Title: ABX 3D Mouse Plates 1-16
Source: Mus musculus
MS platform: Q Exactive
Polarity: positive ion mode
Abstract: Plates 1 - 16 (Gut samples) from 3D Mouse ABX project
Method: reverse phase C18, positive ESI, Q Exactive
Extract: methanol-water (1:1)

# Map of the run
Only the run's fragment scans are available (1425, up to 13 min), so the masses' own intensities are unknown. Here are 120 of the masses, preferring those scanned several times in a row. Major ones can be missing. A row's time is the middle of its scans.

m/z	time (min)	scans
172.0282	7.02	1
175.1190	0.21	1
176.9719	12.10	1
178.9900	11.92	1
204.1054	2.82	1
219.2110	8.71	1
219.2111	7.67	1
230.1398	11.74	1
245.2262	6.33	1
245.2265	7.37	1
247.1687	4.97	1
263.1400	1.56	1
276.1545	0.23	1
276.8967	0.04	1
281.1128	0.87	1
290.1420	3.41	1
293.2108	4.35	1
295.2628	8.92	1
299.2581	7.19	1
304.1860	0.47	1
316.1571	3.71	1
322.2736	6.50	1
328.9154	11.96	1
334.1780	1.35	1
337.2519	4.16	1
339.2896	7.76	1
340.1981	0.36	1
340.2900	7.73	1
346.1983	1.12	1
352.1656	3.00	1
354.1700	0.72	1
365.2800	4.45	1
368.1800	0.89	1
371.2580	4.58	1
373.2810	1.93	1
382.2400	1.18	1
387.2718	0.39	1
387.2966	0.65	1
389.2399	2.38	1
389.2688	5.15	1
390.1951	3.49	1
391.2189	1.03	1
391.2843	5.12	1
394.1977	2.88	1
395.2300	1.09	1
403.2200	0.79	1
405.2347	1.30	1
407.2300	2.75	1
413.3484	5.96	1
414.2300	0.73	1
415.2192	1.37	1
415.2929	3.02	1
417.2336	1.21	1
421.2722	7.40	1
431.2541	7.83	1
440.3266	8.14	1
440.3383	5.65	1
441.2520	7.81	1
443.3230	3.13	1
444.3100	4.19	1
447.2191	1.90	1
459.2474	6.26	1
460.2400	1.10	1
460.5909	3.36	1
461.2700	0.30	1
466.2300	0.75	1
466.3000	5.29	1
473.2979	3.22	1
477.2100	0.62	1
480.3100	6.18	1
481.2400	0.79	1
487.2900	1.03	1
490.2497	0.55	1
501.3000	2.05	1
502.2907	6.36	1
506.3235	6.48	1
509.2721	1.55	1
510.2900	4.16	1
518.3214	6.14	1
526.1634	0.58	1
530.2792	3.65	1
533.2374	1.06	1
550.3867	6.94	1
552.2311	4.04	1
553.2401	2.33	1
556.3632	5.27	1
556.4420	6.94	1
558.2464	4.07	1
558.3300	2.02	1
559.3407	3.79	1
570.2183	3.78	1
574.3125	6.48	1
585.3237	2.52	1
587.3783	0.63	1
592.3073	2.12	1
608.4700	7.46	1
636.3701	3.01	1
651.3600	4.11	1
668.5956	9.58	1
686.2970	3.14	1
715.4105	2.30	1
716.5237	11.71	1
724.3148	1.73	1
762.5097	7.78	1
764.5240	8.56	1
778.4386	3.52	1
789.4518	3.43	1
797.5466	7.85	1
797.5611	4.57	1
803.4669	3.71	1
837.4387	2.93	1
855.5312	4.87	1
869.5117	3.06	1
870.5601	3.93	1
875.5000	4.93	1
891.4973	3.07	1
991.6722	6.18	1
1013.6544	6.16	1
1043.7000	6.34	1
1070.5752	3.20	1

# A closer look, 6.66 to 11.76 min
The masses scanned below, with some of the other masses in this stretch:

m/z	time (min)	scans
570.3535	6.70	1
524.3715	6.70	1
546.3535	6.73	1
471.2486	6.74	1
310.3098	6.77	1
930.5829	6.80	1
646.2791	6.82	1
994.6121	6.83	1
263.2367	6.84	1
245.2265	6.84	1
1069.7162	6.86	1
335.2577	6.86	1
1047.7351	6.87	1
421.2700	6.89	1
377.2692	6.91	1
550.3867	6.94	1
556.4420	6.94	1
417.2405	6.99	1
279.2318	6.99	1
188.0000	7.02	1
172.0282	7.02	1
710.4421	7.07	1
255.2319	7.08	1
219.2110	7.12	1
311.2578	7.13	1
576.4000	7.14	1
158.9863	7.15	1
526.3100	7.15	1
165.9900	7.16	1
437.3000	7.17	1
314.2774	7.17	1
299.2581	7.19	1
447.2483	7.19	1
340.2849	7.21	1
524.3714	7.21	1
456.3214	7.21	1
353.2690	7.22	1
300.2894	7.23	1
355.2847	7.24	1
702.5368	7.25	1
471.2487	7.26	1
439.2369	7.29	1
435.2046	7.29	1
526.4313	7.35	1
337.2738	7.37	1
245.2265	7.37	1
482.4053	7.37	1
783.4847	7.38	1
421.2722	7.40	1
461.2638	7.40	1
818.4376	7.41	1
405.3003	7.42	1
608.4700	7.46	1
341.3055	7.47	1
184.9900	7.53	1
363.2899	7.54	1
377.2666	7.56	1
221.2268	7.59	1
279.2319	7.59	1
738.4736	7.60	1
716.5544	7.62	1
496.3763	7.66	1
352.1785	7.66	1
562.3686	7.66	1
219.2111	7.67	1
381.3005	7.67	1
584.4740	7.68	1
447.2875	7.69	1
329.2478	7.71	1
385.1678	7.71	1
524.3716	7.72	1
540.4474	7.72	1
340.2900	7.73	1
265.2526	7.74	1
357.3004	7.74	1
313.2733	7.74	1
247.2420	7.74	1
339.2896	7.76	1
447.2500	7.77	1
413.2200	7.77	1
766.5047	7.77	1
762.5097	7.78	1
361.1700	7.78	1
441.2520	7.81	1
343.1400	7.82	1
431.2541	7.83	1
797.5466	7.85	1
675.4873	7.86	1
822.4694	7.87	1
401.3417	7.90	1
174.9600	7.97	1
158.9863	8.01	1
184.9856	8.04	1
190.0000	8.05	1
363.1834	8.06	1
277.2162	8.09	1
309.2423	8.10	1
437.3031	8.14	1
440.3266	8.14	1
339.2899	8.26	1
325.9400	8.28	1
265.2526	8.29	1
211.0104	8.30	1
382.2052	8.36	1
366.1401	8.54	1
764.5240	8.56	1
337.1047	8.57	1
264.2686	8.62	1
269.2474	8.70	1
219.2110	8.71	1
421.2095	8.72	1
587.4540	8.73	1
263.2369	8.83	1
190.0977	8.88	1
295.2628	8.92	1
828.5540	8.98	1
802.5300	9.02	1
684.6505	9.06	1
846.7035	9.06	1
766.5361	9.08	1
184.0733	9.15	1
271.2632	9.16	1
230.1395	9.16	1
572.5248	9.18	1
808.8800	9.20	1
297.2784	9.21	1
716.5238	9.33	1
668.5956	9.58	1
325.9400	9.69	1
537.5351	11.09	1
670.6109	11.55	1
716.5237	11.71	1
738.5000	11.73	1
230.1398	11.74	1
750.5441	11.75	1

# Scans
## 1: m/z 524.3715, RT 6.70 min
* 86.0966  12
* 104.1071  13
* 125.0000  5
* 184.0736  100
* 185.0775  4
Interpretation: [M+H]+ of LPC 18:0, C26H54NO7P (rule-based lipid annotation).
Peak formulas, by exact mass:
  184.0736 C5H15NO4P+
  125.0000 C2H6O4P+
  104.1071 C5H14NO+
  86.0966 C5H12N+

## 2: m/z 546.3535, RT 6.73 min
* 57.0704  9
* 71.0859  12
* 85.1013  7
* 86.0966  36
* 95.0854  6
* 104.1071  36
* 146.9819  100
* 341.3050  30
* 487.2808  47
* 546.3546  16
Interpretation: Appears at about the same time as scan 1, and together they fit one molecule, C26H54NO7P, as [M+H]+ there and [M+Na]+ here. So this ion is probably C26H54NNaO7P+.
Peak formulas, by exact mass:
  546.3546 C26H54NNaO7P+ (precursor)
  487.2808 C23H45NaO7P+ (C3H9N lost)
  341.3050 C21H41O3+
  146.9819 C2H5NaO4P+
  104.1071 C5H14NO+
  95.0854 C7H11+
  86.0966 C5H12N+
  85.1013 C6H13+
  71.0859 C5H11+
  57.0704 C4H9+

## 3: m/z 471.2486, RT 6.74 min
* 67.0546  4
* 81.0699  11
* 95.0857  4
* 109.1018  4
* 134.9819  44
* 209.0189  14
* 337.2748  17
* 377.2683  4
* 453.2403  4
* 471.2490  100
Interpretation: [M+Na]+ of C22H41O7P; a weak lead is CCCCCC=CCC=CCCCCCCCC(=O)OCC(O)COP(=O)(O)OC or something close to it. (p = 0.56). Likely class: Glycerophospholipids.
Peak formulas, by exact mass:
  471.2490 C22H41NaO7P+ (precursor)
  377.2683 C21H38NaO4+ (CH3O3P lost)
  337.2748 C21H37O3+ (CH4NaO4P lost)
  209.0189 C4H11NaO6P+
  134.9819 CH5NaO4P+
  109.1018 C8H13+
  95.0857 C7H11+
  81.0699 C6H9+
  67.0546 C5H7+

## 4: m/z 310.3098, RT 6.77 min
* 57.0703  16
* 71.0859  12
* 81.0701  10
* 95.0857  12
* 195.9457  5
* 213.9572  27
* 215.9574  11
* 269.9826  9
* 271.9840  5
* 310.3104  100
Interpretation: Best ion formula, uncertain: C20H40NO+. A better scan would help confirm this. (p = 0.82).
Peak formulas, by exact mass:
  310.3104 C20H40NO+ (precursor)
  95.0857 C7H11+
  81.0701 C6H9+
  71.0859 C5H11+
  57.0703 C4H9+

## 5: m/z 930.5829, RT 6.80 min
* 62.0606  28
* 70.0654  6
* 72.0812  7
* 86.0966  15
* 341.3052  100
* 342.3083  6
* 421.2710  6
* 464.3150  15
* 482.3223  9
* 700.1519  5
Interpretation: Low-mass fragments fit 86.0966 C5H12N+, 72.0812 C4H10N+, 70.0654 C4H8N+, 62.0606 C2H8NO+.

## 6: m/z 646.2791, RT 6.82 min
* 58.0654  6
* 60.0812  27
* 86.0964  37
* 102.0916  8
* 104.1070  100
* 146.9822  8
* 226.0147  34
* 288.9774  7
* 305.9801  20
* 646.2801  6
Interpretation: Low-mass fragments fit 104.1070 C5H14NO+, 102.0916 C5H12NO+, 86.0964 C5H12N+, 60.0812 C3H10N+, 58.0654 C3H8N+.

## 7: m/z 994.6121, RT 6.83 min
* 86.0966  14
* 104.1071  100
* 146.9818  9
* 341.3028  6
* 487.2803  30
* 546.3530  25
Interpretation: Low-mass fragments fit 104.1071 C5H14NO+, 86.0966 C5H12N+.

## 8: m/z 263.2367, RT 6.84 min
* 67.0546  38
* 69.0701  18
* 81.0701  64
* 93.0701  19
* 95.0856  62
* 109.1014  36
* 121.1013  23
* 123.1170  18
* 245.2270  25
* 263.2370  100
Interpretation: Ion formula C18H31O+; adduct and structure open. (p = 1.00).
Peak formulas, by exact mass:
  263.2370 C18H31O+ (precursor)
  245.2270 C18H29+ (H2O lost)
  123.1170 C9H15+ (C9H16O lost)
  121.1013 C9H13+ (C9H18O lost)
  109.1014 C8H13+ (C10H18O lost)
  95.0856 C7H11+ (C11H20O lost)
  93.0701 C7H9+ (C11H22O lost)
  81.0701 C6H9+ (C12H22O lost)
  69.0701 C5H9+ (C13H22O lost)
  67.0546 C5H7+ (C13H24O lost)

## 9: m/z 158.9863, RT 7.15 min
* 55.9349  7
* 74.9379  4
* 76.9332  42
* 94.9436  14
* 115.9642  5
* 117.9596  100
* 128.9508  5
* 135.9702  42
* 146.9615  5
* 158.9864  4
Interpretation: Likely inorganic or metal-containing ion. (p = 0.80)

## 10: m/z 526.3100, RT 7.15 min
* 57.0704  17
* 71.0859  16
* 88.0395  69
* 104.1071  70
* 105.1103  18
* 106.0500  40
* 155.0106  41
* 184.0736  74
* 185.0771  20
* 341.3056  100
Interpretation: Low-mass fragments fit 106.0500 C3H8NO3+, 104.1071 C5H14NO+, 88.0395 C3H6NO2+, 71.0859 C5H11+, 57.0704 C4H9+.

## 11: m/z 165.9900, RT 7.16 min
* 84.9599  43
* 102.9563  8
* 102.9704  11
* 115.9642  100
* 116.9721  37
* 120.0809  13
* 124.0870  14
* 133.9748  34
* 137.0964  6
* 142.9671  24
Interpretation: Likely inorganic or metal-containing ion. (p = 0.80)

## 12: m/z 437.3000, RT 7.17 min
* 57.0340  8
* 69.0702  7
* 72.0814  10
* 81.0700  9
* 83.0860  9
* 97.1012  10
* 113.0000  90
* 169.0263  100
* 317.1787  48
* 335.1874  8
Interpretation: Low-mass fragments fit 97.1012 C7H13+, 83.0860 C6H11+, 81.0700 C6H9+, 72.0814 C4H10N+, 69.0702 C5H9+, 57.0340 C3H5O+.

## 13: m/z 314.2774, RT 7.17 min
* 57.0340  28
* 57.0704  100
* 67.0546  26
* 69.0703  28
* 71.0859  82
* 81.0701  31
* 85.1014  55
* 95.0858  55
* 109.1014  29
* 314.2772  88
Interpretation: Best ion formula, uncertain: C19H37O3+. The selected precursor is its M+1 isotope peak. (p = 0.52)

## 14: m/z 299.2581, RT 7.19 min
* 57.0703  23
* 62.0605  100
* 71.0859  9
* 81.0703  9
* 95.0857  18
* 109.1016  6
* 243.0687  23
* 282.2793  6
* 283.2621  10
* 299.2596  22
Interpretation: Ion formula C18H35O3+; adduct and structure open. A better scan would help confirm this. Much of the strong signal is not assigned to this ion.

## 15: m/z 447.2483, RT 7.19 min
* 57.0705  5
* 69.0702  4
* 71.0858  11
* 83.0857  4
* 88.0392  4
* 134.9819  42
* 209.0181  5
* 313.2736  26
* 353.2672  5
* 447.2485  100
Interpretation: [M+Na]+ of C20H41O7P; a weak lead is CCCCCCCCCCCCCCCC(=O)OCC(O)COP(=O)(O)OC or something close to it. (p = 0.60).
Peak formulas, by exact mass:
  447.2485 C20H41NaO7P+ (precursor)
  353.2672 C19H38NaO4+ (CH3O3P lost)
  313.2736 C19H37O3+ (CH4NaO4P lost)
  209.0181 C4H11NaO6P+
  134.9819 CH5NaO4P+
  83.0857 C6H11+
  71.0858 C5H11+
  69.0702 C5H9+
  57.0705 C4H9+

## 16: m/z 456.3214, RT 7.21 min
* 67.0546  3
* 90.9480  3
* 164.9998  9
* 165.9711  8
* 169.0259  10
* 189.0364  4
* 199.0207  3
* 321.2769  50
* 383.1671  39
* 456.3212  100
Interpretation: Low-mass fragments fit 67.0546 C5H7+.

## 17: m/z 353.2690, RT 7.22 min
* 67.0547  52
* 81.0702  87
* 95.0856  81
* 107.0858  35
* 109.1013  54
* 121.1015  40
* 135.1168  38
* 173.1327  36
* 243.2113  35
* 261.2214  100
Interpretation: A weak lead: MG 18:3, C21H36O4, [M+H]+. (p = 0.57).
Peak formulas, by exact mass:
  261.2214 C18H29O+ (C3H8O3 lost)
  243.2113 C18H27+
  173.1327 C13H17+
  135.1168 C10H15+
  121.1015 C9H13+
  109.1013 C8H13+
  107.0858 C8H11+
  95.0856 C7H11+
  81.0702 C6H9+
  67.0547 C5H7+

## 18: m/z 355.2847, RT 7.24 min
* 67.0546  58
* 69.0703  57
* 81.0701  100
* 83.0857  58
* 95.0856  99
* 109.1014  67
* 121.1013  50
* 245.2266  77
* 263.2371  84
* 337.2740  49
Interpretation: Likely formula C21H38O4 ([M+H]+, ion C21H39O4+). (p = 0.97).
Peak formulas, by exact mass:
  337.2740 C21H37O3+ (H2O lost)
  263.2371 C18H31O+ (C3H8O3 lost)
  245.2266 C18H29+
  121.1013 C9H13+
  109.1014 C8H13+
  95.0856 C7H11+
  83.0857 C6H11+
  81.0701 C6H9+
  69.0703 C5H9+
  67.0546 C5H7+

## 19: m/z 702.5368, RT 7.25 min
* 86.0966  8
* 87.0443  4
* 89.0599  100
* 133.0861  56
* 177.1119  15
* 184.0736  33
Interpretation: Low-mass fragments fit 133.0861 C6H13O3+, 89.0599 C4H9O2+, 86.0966 C5H12N+.

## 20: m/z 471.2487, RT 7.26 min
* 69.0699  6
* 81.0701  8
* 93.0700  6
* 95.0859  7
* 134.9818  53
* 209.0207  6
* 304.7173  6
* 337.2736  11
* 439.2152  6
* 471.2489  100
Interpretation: [M+Na]+ of C22H41O7P; a weak lead is CCCCCC=CCC=CCCCCCCCC(=O)OCC(O)COP(=O)(O)OC or something close to it. (p = 0.53).
Peak formulas, by exact mass:
  471.2489 C22H41NaO7P+ (precursor)
  337.2736 C21H37O3+ (CH4NaO4P lost)
  134.9818 CH5NaO4P+
  95.0859 C7H11+
  93.0700 C7H9+
  81.0701 C6H9+
  69.0699 C5H9+

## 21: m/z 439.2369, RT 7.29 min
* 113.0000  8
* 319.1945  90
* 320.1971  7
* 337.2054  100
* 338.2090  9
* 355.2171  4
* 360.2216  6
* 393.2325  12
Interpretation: Neutral losses: CH2O2 to 393.2325. Tentative formulas, best first: C20H41O6P2+, score 0.37; C21H35N4O4S+, score 0.21.

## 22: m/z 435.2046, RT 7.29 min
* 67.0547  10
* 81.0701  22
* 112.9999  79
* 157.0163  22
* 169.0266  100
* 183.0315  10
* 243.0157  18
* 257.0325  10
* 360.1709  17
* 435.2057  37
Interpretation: Low-mass fragments fit 81.0701 C6H9+, 67.0547 C5H7+.

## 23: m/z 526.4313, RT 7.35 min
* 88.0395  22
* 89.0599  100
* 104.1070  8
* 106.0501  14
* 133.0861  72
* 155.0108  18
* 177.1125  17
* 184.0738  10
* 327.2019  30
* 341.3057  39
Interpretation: Best ion formula, uncertain: C27H60NO8+. (p = 0.80).
Peak formulas, by exact mass:
  327.2019 C14H31O8+ (C13H29N lost)

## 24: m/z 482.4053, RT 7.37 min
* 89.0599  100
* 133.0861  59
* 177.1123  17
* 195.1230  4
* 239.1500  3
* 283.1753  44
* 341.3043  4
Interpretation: Likely formula C25H52O7 ([M+NH4]+, ion C25H56NO7+). (p = 0.89).
Chance of each structure for C25H52O7 [M+NH4]+:
  CCCCCCCCCCCCCOCCOCCOCCOCCOCCOCCO (27%)
  CCCCCCCCCCCC(C)OCCOCCOCCOCCOCCOCCO (in silico) (8%)
  other (65%)
Peak formulas, by exact mass:
  283.1753 C12H27O7+ (C13H29N lost)
  195.1230 C8H19O5+

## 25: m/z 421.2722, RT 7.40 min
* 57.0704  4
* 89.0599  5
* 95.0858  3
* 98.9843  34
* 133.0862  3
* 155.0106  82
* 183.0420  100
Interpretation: Best ion formula, uncertain: C21H42O6P+. (p = 0.58).
Peak formulas, by exact mass:
  183.0420 C5H12O5P+
  155.0106 C3H8O5P+
  98.9843 H4O4P+

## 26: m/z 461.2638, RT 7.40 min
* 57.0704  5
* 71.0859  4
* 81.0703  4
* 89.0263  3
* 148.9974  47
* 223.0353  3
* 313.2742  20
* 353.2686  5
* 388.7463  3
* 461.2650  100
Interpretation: [M+Na]+ of C21H43O7P; a weak lead is CCCCCCCCCCCCCCCC(=O)OCC(O)COP(=O)(O)OCC or something close to it. (p = 0.53).
Peak formulas, by exact mass:
  461.2650 C21H43NaO7P+ (precursor)
  353.2686 C21H37O4+
  313.2742 C19H37O3+ (C2H6NaO4P lost)
  223.0353 C5H13NaO6P+
  148.9974 C2H7NaO4P+
  81.0703 C6H9+
  71.0859 C5H11+
  57.0704 C4H9+

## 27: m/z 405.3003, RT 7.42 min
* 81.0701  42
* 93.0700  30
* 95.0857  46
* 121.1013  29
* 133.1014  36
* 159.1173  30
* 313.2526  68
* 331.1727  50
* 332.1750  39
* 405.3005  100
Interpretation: Likely formula C25H40O4 ([M+H]+, ion C25H41O4+). (p = 0.92). Likely class: Glycerolipids.
Peak formulas, by exact mass:
  405.3005 C25H41O4+ (precursor)
  313.2526 C22H33O+ (C3H8O3 lost)
  159.1173 C12H15+
  133.1014 C10H13+
  121.1013 C9H13+
  95.0857 C7H11+
  93.0700 C7H9+
  81.0701 C6H9+

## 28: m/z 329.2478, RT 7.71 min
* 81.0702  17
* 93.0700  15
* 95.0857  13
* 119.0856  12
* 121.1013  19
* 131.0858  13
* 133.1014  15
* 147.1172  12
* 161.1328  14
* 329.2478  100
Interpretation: Ion formula C22H33O2+; adduct and structure open. (p = 1.00). Likely class: Fatty Acyls.
Peak formulas, by exact mass:
  329.2478 C22H33O2+ (precursor)
  161.1328 C12H17+ (C10H16O2 lost)
  147.1172 C11H15+ (C11H18O2 lost)
  133.1014 C10H13+ (C12H20O2 lost)
  131.0858 C10H11+ (C12H22O2 lost)
  121.1013 C9H13+
  119.0856 C9H11+
  95.0857 C7H11+
  93.0700 C7H9+
  81.0702 C6H9+

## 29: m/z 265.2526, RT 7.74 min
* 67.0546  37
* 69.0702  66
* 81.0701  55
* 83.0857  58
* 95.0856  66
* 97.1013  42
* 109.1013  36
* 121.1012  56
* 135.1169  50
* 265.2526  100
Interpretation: Ion formula C18H33O+; adduct and structure open. (p = 1.00).
Peak formulas, by exact mass:
  265.2526 C18H33O+ (precursor)
  135.1169 C10H15+ (C8H18O lost)
  121.1012 C9H13+ (C9H20O lost)
  109.1013 C8H13+ (C10H20O lost)
  97.1013 C7H13+ (C11H20O lost)
  95.0856 C7H11+ (C11H22O lost)
  83.0857 C6H11+ (C12H22O lost)
  81.0701 C6H9+ (C12H24O lost)
  69.0702 C5H9+ (C13H24O lost)
  67.0546 C5H7+ (C13H26O lost)

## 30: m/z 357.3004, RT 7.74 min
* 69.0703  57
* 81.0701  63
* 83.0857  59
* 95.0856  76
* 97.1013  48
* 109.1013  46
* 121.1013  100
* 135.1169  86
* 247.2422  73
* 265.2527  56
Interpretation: A weak lead: MG 18:1, C21H40O4, [M+H]+. (p = 0.51).
Peak formulas, by exact mass:
  265.2527 C18H33O+ (C3H8O3 lost)
  247.2422 C18H31+
  135.1169 C10H15+
  121.1013 C9H13+
  109.1013 C8H13+
  97.1013 C7H13+
  95.0856 C7H11+
  83.0857 C6H11+
  81.0701 C6H9+
  69.0703 C5H9+

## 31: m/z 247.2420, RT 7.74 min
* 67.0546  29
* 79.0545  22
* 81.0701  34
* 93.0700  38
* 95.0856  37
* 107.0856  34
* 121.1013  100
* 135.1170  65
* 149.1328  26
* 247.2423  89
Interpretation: Ion formula C18H31+; adduct and structure open. (p = 1.00).
Peak formulas, by exact mass:
  247.2423 C18H31+ (precursor)
  149.1328 C11H17+ (C7H14 lost)
  135.1170 C10H15+ (C8H16 lost)
  121.1013 C9H13+ (C9H18 lost)
  107.0856 C8H11+ (C10H20 lost)
  95.0856 C7H11+ (C11H20 lost)
  93.0700 C7H9+ (C11H22 lost)
  81.0701 C6H9+ (C12H22 lost)
  79.0545 C6H7+ (C12H24 lost)
  67.0546 C5H7+ (C13H24 lost)

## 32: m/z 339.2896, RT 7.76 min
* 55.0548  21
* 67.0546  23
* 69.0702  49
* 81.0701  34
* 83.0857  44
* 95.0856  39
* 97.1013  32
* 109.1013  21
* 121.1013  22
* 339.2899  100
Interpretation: Elutes with scan 30, and the two masses fit one molecule, C21H40O4, as [M+H]+ there and [M+H-H2O]+ here. The ion is then C21H39O3+.
Peak formulas, by exact mass:
  339.2899 C21H39O3+ (precursor)
  121.1013 C9H13+
  109.1013 C8H13+
  97.1013 C7H13+
  95.0856 C7H11+
  83.0857 C6H11+
  81.0701 C6H9+
  69.0702 C5H9+
  67.0546 C5H7+
  55.0548 C4H7+

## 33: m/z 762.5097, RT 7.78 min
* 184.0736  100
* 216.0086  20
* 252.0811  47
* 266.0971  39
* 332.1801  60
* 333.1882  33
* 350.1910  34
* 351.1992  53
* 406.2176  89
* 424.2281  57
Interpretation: Precursor ion composition C43H73NO8P+; no structure assigned.
Peak formulas, by exact mass:
  406.2176 C29H28NO+
  351.1992 C26H25N+•
  350.1910 C26H24N+
  266.0971 C20H12N+
  252.0811 C19H10N+
  184.0736 C5H15NO4P+

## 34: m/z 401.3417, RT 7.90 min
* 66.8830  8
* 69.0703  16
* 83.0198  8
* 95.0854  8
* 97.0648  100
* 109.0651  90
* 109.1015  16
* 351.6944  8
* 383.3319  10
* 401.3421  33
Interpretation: Ion formula C27H45O2+; adduct and structure open. (p = 1.00).
Peak formulas, by exact mass:
  401.3421 C27H45O2+ (precursor)
  383.3319 C27H43O+ (H2O lost)
  109.1015 C8H13+
  109.0651 C7H9O+
  97.0648 C6H9O+
  95.0854 C7H11+
  69.0703 C5H9+

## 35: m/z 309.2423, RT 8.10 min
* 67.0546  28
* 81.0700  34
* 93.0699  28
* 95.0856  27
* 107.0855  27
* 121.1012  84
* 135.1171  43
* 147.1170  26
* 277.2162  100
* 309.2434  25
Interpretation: Ion formula C19H33O3+; adduct and structure open. (p = 1.00).
Peak formulas, by exact mass:
  309.2434 C19H33O3+ (precursor)
  277.2162 C18H29O2+ (CH4O lost)
  147.1170 C11H15+ (C8H18O3 lost)
  135.1171 C10H15+ (C9H18O3 lost)
  121.1012 C9H13+ (C10H20O3 lost)
  107.0855 C8H11+
  95.0856 C7H11+
  93.0699 C7H9+
  81.0700 C6H9+
  67.0546 C5H7+

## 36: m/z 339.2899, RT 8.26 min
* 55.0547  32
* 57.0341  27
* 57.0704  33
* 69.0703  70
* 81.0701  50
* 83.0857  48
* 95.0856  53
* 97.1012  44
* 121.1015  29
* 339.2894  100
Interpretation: Likely formula C21H40O4 ([M+H-H2O]+, ion C21H39O3+). (p = 0.98).
Peak formulas, by exact mass:
  339.2894 C21H39O3+ (precursor)
  121.1015 C9H13+
  97.1012 C7H13+
  95.0856 C7H11+
  83.0857 C6H11+
  81.0701 C6H9+
  69.0703 C5H9+
  57.0704 C4H9+
  57.0341 C3H5O+
  55.0547 C4H7+

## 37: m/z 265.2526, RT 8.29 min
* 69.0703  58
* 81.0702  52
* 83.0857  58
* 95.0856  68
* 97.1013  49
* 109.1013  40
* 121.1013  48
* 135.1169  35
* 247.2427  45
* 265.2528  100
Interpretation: C18H34O2, seen as [M+H-H2O]+: FA 18:1.
Peak formulas, by exact mass:
  265.2528 C18H33O+ (precursor)
  247.2427 C18H31+ (H2O lost)
  135.1169 C10H15+ (C8H18O lost)
  121.1013 C9H13+ (C9H20O lost)
  109.1013 C8H13+ (C10H20O lost)
  97.1013 C7H13+ (C11H20O lost)
  95.0856 C7H11+ (C11H22O lost)
  83.0857 C6H11+ (C12H22O lost)
  81.0702 C6H9+ (C12H24O lost)
  69.0703 C5H9+ (C13H24O lost)

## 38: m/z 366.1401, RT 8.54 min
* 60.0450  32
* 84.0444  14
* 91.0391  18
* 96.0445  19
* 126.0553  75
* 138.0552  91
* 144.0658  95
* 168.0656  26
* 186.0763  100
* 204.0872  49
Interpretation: Ion formula C14H24NO10+; adduct and structure open. (p = 1.00).
Peak formulas, by exact mass:
  204.0872 C8H14NO5+ (C6H10O5 lost)
  186.0763 C8H12NO4+ (C6H12O6 lost)
  168.0656 C8H10NO3+ (C6H14O7 lost)
  144.0658 C6H10NO3+
  138.0552 C7H8NO2+
  126.0553 C6H8NO2+
  96.0445 C5H6NO+
  91.0391 C3H7O3+
  84.0444 C4H6NO+
  60.0450 C2H6NO+

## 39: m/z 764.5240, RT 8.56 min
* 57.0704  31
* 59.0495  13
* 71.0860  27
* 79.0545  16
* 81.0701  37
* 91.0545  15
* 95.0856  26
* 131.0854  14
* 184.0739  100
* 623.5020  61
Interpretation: Ion formula C43H75NO8P+; adduct and structure open. (p = 0.97).
Peak formulas, by exact mass:
  184.0739 C5H15NO4P+
  131.0854 C10H11+
  95.0856 C7H11+
  91.0545 C7H7+
  81.0701 C6H9+
  79.0545 C6H7+
  71.0860 C5H11+
  59.0495 C3H7O+
  57.0704 C4H9+

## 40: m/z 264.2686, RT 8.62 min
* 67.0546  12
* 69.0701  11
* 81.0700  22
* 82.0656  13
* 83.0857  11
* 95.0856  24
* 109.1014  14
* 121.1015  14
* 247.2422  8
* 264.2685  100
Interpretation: Ion formula C18H34N+; adduct and structure open. (p = 1.00).
Peak formulas, by exact mass:
  264.2685 C18H34N+ (precursor)
  247.2422 C18H31+ (NH3 lost)
  121.1015 C9H13+ (C9H21N lost)
  109.1014 C8H13+ (C10H21N lost)
  95.0856 C7H11+ (C11H23N lost)
  83.0857 C6H11+ (C12H23N lost)
  82.0656 C5H8N+ (C13H26 lost)
  81.0700 C6H9+ (C12H25N lost)
  69.0701 C5H9+ (C13H25N lost)
  67.0546 C5H7+ (C13H27N lost)

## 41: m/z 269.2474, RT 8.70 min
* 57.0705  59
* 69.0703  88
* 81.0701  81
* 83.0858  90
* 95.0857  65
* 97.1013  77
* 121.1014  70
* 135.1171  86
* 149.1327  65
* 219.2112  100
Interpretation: Ion formula C17H33O2+; adduct and structure open. (p = 1.00).
Chance of each structure for C17H34O3 [M+H-H2O]+:
  methyl 7-hydroxyhexadecanoate, CCCCCCCCCC(O)CCCCCC(=O)OC (7%)
  methyl 10-hydroxyhexadecanoate, CCCCCCC(O)CCCCCCCCC(=O)OC (7%)
  methyl 8-hydroxyhexadecanoate, CCCCCCCCC(O)CCCCCCC(=O)OC (6%)
  methyl 6-hydroxyhexadecanoate, CCCCCCCCCCC(O)CCCCC(=O)OC (5%)
  methyl 9-hydroxyhexadecanoate, CCCCCCCC(O)CCCCCCCC(=O)OC (3%)
  other (72%)
Peak formulas, by exact mass:
  219.2112 C16H27+
  135.1171 C10H15+
  121.1014 C9H13+
  97.1013 C7H13+ (C10H20O2 lost)
  95.0857 C7H11+ (C10H22O2 lost)
  83.0858 C6H11+ (C11H22O2 lost)
  81.0701 C6H9+ (C11H24O2 lost)
  69.0703 C5H9+
  57.0705 C4H9+

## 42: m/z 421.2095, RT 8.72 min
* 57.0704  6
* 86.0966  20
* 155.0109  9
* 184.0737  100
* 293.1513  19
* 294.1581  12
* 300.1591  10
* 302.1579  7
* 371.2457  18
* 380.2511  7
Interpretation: Low-mass fragments fit 86.0966 C5H12N+, 57.0704 C4H9+.

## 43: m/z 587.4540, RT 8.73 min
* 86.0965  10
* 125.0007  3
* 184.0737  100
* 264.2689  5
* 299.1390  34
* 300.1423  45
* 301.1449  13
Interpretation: Probably SM 27:1;O2, C32H65N2O6P, as [M+H-H2O]+. (p = 0.80).
Peak formulas, by exact mass:
  264.2689 C18H34N+
  184.0737 C5H15NO4P+
  86.0965 C5H12N+

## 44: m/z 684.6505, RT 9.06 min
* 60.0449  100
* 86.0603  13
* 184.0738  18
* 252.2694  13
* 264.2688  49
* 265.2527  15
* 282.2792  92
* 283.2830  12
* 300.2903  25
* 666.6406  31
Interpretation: Likely formula C42H85NO5 ([M+H]+, ion C42H86NO5+). (p = 0.97). Likely class: Sphingolipids.
Peak formulas, by exact mass:
  666.6406 C42H84NO4+ (H2O lost)
  300.2903 C18H38NO2+
  282.2792 C18H36NO+
  265.2527 C18H33O+
  264.2688 C18H34N+
  252.2694 C17H34N+
  86.0603 C4H8NO+
  60.0449 C2H6NO+

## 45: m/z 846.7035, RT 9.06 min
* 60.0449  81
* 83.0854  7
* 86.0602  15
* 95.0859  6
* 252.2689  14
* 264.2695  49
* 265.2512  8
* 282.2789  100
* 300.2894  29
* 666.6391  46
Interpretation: Likely formula C48H95NO10 ([M+H]+, ion C48H96NO10+). (p = 0.97).
Peak formulas, by exact mass:
  666.6391 C42H84NO4+ (C6H12O6 lost)
  300.2894 C18H38NO2+
  282.2789 C18H36NO+
  264.2695 C18H34N+
  252.2689 C17H34N+
  95.0859 C7H11+
  86.0602 C4H8NO+
  83.0854 C6H11+
  60.0449 C2H6NO+

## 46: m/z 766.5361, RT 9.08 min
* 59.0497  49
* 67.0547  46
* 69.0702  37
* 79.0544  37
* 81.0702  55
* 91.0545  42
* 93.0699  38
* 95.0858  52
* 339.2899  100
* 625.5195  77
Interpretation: [M+H]+ of PE 38:5, C43H76NO8P (rule-based lipid annotation).
Peak formulas, by exact mass:
  625.5195 C41H69O4+ (C2H8NO4P lost)
  339.2899 C21H39O3+
  95.0858 C7H11+
  93.0699 C7H9+
  91.0545 C7H7+
  81.0702 C6H9+
  79.0544 C6H7+
  69.0702 C5H9+
  67.0547 C5H7+
  59.0497 C3H7O+

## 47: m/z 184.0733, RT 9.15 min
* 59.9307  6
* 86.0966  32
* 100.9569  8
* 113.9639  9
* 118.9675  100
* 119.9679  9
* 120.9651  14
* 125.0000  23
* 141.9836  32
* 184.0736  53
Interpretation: Ion formula C5H15NO4P+; adduct and structure open. Much of the strong signal is not assigned to this ion.

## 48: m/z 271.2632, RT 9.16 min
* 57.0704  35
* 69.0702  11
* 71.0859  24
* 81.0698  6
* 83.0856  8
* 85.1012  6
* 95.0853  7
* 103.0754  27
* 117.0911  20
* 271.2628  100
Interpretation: Likely formula C17H34O2 ([M+H]+, ion C17H35O2+). (p = 0.94). Likely class: Fatty Acyls.
Chance of each structure for C17H34O2 [M+H]+:
  Methyl hexadecanoate, CCCCCCCCCCCCCCCC(=O)OC (36%)
  other (64%)
Peak formulas, by exact mass:
  271.2628 C17H35O2+ (precursor)
  117.0911 C6H13O2+ (C11H22 lost)
  103.0754 C5H11O2+ (C12H24 lost)
  95.0853 C7H11+
  85.1012 C6H13+ (C11H22O2 lost)
  83.0856 C6H11+ (C11H24O2 lost)
  81.0698 C6H9+
  71.0859 C5H11+
  69.0702 C5H9+
  57.0704 C4H9+

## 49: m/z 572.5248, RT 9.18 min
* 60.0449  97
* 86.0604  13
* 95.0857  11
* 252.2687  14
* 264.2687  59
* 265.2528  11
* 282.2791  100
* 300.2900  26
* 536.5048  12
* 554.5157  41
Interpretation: Likely formula C34H69NO5 ([M+H]+, ion C34H70NO5+). (p = 0.99).
Peak formulas, by exact mass:
  554.5157 C34H68NO4+ (H2O lost)
  536.5048 C34H66NO3+ (2 H2O lost)
  300.2900 C18H38NO2+
  282.2791 C18H36NO+
  265.2528 C18H33O+
  264.2687 C18H34N+
  252.2687 C17H34N+
  95.0857 C7H11+
  86.0604 C4H8NO+
  60.0449 C2H6NO+

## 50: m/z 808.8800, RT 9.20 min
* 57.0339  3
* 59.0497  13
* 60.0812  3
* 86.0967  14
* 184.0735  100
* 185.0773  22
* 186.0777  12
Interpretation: Low-mass fragments fit 86.0967 C5H12N+, 59.0497 C3H7O+.

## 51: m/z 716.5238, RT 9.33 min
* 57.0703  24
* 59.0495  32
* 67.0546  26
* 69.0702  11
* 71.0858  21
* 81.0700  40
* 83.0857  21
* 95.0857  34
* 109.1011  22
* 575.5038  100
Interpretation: phosphatidylethanolamine; PE 34:2; C39H74NO8P; [M+H]+. Only the total of carbons and double bonds is known.
Peak formulas, by exact mass:
  575.5038 C37H67O4+ (C2H8NO4P lost)
  109.1011 C8H13+
  95.0857 C7H11+
  83.0857 C6H11+
  81.0700 C6H9+
  71.0858 C5H11+
  69.0702 C5H9+
  67.0546 C5H7+
  59.0495 C3H7O+
  57.0703 C4H9+

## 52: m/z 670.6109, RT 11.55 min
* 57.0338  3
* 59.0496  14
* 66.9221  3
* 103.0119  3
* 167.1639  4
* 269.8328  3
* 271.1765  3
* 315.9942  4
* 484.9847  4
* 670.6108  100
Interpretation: Low-mass fragments fit 59.0496 C3H7O+, 57.0338 C3H5O+. Tentative formulas, best first: C44H80NO3+, score 0.11.

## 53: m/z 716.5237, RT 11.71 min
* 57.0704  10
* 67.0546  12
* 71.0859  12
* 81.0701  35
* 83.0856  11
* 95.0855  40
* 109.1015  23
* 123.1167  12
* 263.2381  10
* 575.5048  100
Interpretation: phosphatidylethanolamine; PE 34:2; C39H74NO8P; [M+H]+.
Peak formulas, by exact mass:
  575.5048 C37H67O4+ (C2H8NO4P lost)
  263.2381 C18H31O+
  123.1167 C9H15+
  109.1015 C8H13+
  95.0855 C7H11+
  83.0856 C6H11+
  81.0701 C6H9+
  71.0859 C5H11+
  67.0546 C5H7+
  57.0704 C4H9+

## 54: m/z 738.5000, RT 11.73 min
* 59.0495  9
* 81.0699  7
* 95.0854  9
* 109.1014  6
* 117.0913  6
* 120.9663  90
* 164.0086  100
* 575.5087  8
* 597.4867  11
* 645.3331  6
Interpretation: Likely formula C39H74NO8P ([M+Na]+, ion C39H74NNaO8P+). (p = 0.94). Likely class: Glycerophospholipids.
Peak formulas, by exact mass:
  164.0086 C2H8NNaO4P+
  117.0913 C6H13O2+
  109.1014 C8H13+
  95.0854 C7H11+
  81.0699 C6H9+
  59.0495 C3H7O+

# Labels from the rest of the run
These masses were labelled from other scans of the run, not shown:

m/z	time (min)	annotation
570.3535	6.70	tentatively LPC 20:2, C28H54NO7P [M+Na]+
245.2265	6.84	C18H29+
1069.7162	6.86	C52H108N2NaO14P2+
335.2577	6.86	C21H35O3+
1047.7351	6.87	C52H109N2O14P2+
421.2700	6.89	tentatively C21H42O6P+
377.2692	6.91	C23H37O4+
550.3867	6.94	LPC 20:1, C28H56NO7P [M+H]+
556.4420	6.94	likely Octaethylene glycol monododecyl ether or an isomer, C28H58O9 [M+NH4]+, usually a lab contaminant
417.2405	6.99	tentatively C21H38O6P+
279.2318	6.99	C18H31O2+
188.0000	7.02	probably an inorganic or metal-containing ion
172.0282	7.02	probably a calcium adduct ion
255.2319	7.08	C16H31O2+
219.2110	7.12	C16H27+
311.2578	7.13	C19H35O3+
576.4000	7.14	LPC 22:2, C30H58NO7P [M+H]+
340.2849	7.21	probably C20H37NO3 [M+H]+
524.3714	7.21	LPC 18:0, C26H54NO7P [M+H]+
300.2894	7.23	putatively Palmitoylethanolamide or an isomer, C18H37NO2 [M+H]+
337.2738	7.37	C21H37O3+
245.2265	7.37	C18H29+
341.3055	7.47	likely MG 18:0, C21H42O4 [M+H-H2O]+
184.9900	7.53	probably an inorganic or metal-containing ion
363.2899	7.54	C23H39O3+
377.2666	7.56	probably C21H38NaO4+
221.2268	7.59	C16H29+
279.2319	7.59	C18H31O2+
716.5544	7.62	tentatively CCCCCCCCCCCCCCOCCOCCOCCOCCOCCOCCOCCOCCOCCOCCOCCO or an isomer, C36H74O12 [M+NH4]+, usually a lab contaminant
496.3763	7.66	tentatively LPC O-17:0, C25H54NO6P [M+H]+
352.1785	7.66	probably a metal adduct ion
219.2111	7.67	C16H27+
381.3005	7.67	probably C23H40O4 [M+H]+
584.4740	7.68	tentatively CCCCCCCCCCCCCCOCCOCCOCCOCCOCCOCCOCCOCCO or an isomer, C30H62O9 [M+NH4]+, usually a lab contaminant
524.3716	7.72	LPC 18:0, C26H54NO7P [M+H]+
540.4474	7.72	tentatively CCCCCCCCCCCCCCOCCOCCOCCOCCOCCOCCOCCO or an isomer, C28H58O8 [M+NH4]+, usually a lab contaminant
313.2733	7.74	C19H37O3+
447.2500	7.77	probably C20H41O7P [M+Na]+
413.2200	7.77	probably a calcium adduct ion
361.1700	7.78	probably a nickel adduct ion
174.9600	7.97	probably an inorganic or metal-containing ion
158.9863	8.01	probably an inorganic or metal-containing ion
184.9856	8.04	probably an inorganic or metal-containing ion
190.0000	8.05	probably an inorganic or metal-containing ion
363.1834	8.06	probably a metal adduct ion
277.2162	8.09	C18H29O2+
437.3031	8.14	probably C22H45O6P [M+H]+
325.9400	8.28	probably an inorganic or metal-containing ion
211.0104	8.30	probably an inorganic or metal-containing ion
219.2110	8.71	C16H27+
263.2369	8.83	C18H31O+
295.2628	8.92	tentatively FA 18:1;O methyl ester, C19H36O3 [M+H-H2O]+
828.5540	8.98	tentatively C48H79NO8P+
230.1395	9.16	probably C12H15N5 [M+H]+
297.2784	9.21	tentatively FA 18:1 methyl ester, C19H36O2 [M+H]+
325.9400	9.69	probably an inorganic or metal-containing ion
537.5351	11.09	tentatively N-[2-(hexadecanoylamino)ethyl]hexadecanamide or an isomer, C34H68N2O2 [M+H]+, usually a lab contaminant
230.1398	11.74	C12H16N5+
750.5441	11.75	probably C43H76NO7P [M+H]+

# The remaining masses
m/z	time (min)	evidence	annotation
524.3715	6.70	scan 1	LPC 18:0, C26H54NO7P [M+H]+
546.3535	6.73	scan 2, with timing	probably [M+Na]+ of the molecule that gives 524.3715 (LPC 18:0)
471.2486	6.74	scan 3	tentatively CCCCCC=CCC=CCCCCCCCC(=O)OCC(O)COP(=O)(O)OC or an isomer, C22H41O7P [M+Na]+
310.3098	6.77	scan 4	tentatively C20H40NO+
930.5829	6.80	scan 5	unassigned
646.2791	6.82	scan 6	unassigned
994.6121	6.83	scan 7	unassigned
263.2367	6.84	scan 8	C18H31O+
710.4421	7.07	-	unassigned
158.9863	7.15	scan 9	probably an inorganic or metal-containing ion
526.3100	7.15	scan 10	unassigned
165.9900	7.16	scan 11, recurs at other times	probably an inorganic or metal-containing ion (perhaps background, or a peak's tail)
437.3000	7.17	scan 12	unassigned
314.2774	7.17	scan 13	perhaps an isotope peak of C19H37O3+
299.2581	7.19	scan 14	probably C18H35O3+ (the spectrum may be mixed)
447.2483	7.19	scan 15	tentatively CCCCCCCCCCCCCCCC(=O)OCC(O)COP(=O)(O)OC or an isomer, C20H41O7P [M+Na]+
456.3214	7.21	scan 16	unassigned
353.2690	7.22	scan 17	tentatively MG 18:3, C21H36O4 [M+H]+
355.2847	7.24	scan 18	probably C21H38O4 [M+H]+
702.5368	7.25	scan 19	unassigned
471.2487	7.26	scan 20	tentatively CCCCCC=CCC=CCCCCCCCC(=O)OCC(O)COP(=O)(O)OC or an isomer, C22H41O7P [M+Na]+
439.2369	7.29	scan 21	unassigned
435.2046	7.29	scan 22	unassigned
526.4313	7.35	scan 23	tentatively C27H60NO8+
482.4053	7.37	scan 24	probably C25H52O7 [M+NH4]+
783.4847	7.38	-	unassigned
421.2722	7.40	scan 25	tentatively C21H42O6P+
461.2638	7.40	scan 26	tentatively CCCCCCCCCCCCCCCC(=O)OCC(O)COP(=O)(O)OCC or an isomer, C21H43O7P [M+Na]+
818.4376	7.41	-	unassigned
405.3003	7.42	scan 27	probably C25H40O4 [M+H]+
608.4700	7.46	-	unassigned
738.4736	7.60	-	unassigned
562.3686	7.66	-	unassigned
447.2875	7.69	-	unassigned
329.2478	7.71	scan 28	C22H33O2+
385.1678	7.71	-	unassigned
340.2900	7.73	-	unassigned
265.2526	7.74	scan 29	C18H33O+
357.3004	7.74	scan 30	tentatively MG 18:1, C21H40O4 [M+H]+
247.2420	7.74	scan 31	C18H31+
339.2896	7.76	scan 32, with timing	probably [M+H-H2O]+ of the molecule that gives 357.3004 (tentatively MG 18:1)
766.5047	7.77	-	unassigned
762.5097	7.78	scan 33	C43H73NO8P+
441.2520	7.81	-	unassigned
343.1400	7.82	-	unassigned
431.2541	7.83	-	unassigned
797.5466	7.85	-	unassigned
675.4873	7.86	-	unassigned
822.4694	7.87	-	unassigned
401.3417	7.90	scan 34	C27H45O2+
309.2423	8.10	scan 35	C19H33O3+
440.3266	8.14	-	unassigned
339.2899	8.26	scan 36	probably C21H40O4 [M+H-H2O]+
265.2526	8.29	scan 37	putatively FA 18:1, C18H34O2 [M+H-H2O]+
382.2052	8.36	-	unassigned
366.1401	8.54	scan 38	C14H24NO10+
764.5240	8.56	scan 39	C43H75NO8P+
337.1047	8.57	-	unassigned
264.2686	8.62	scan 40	C18H34N+
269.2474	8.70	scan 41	C17H33O2+
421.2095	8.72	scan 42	unassigned
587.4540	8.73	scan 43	likely SM 27:1;O2, C32H65N2O6P [M+H-H2O]+
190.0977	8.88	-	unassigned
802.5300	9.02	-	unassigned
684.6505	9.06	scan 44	probably C42H85NO5 [M+H]+
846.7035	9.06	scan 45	probably C48H95NO10 [M+H]+
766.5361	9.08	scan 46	PE 38:5, C43H76NO8P [M+H]+
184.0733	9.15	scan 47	probably C5H15NO4P+ (the spectrum may be mixed)
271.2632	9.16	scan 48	probably C17H34O2 [M+H]+
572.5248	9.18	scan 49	probably C34H69NO5 [M+H]+
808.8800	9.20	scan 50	unassigned
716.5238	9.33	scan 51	PE 34:2, C39H74NO8P [M+H]+
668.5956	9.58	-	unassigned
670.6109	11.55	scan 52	unassigned
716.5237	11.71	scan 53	PE 34:2, C39H74NO8P [M+H]+
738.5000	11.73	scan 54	probably C39H74NO8P [M+Na]+

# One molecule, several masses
- At 6.70 min, 2 masses probably come from one molecule, LPC 18:0 (C26H54NO7P): 524.3715 [M+H]+ and 546.3535 [M+Na]+.
- At 7.74 min, 2 masses probably come from one molecule, tentatively MG 18:1 (C21H40O4): 357.3004 [M+H]+ and 339.2896 [M+H-H2O]+.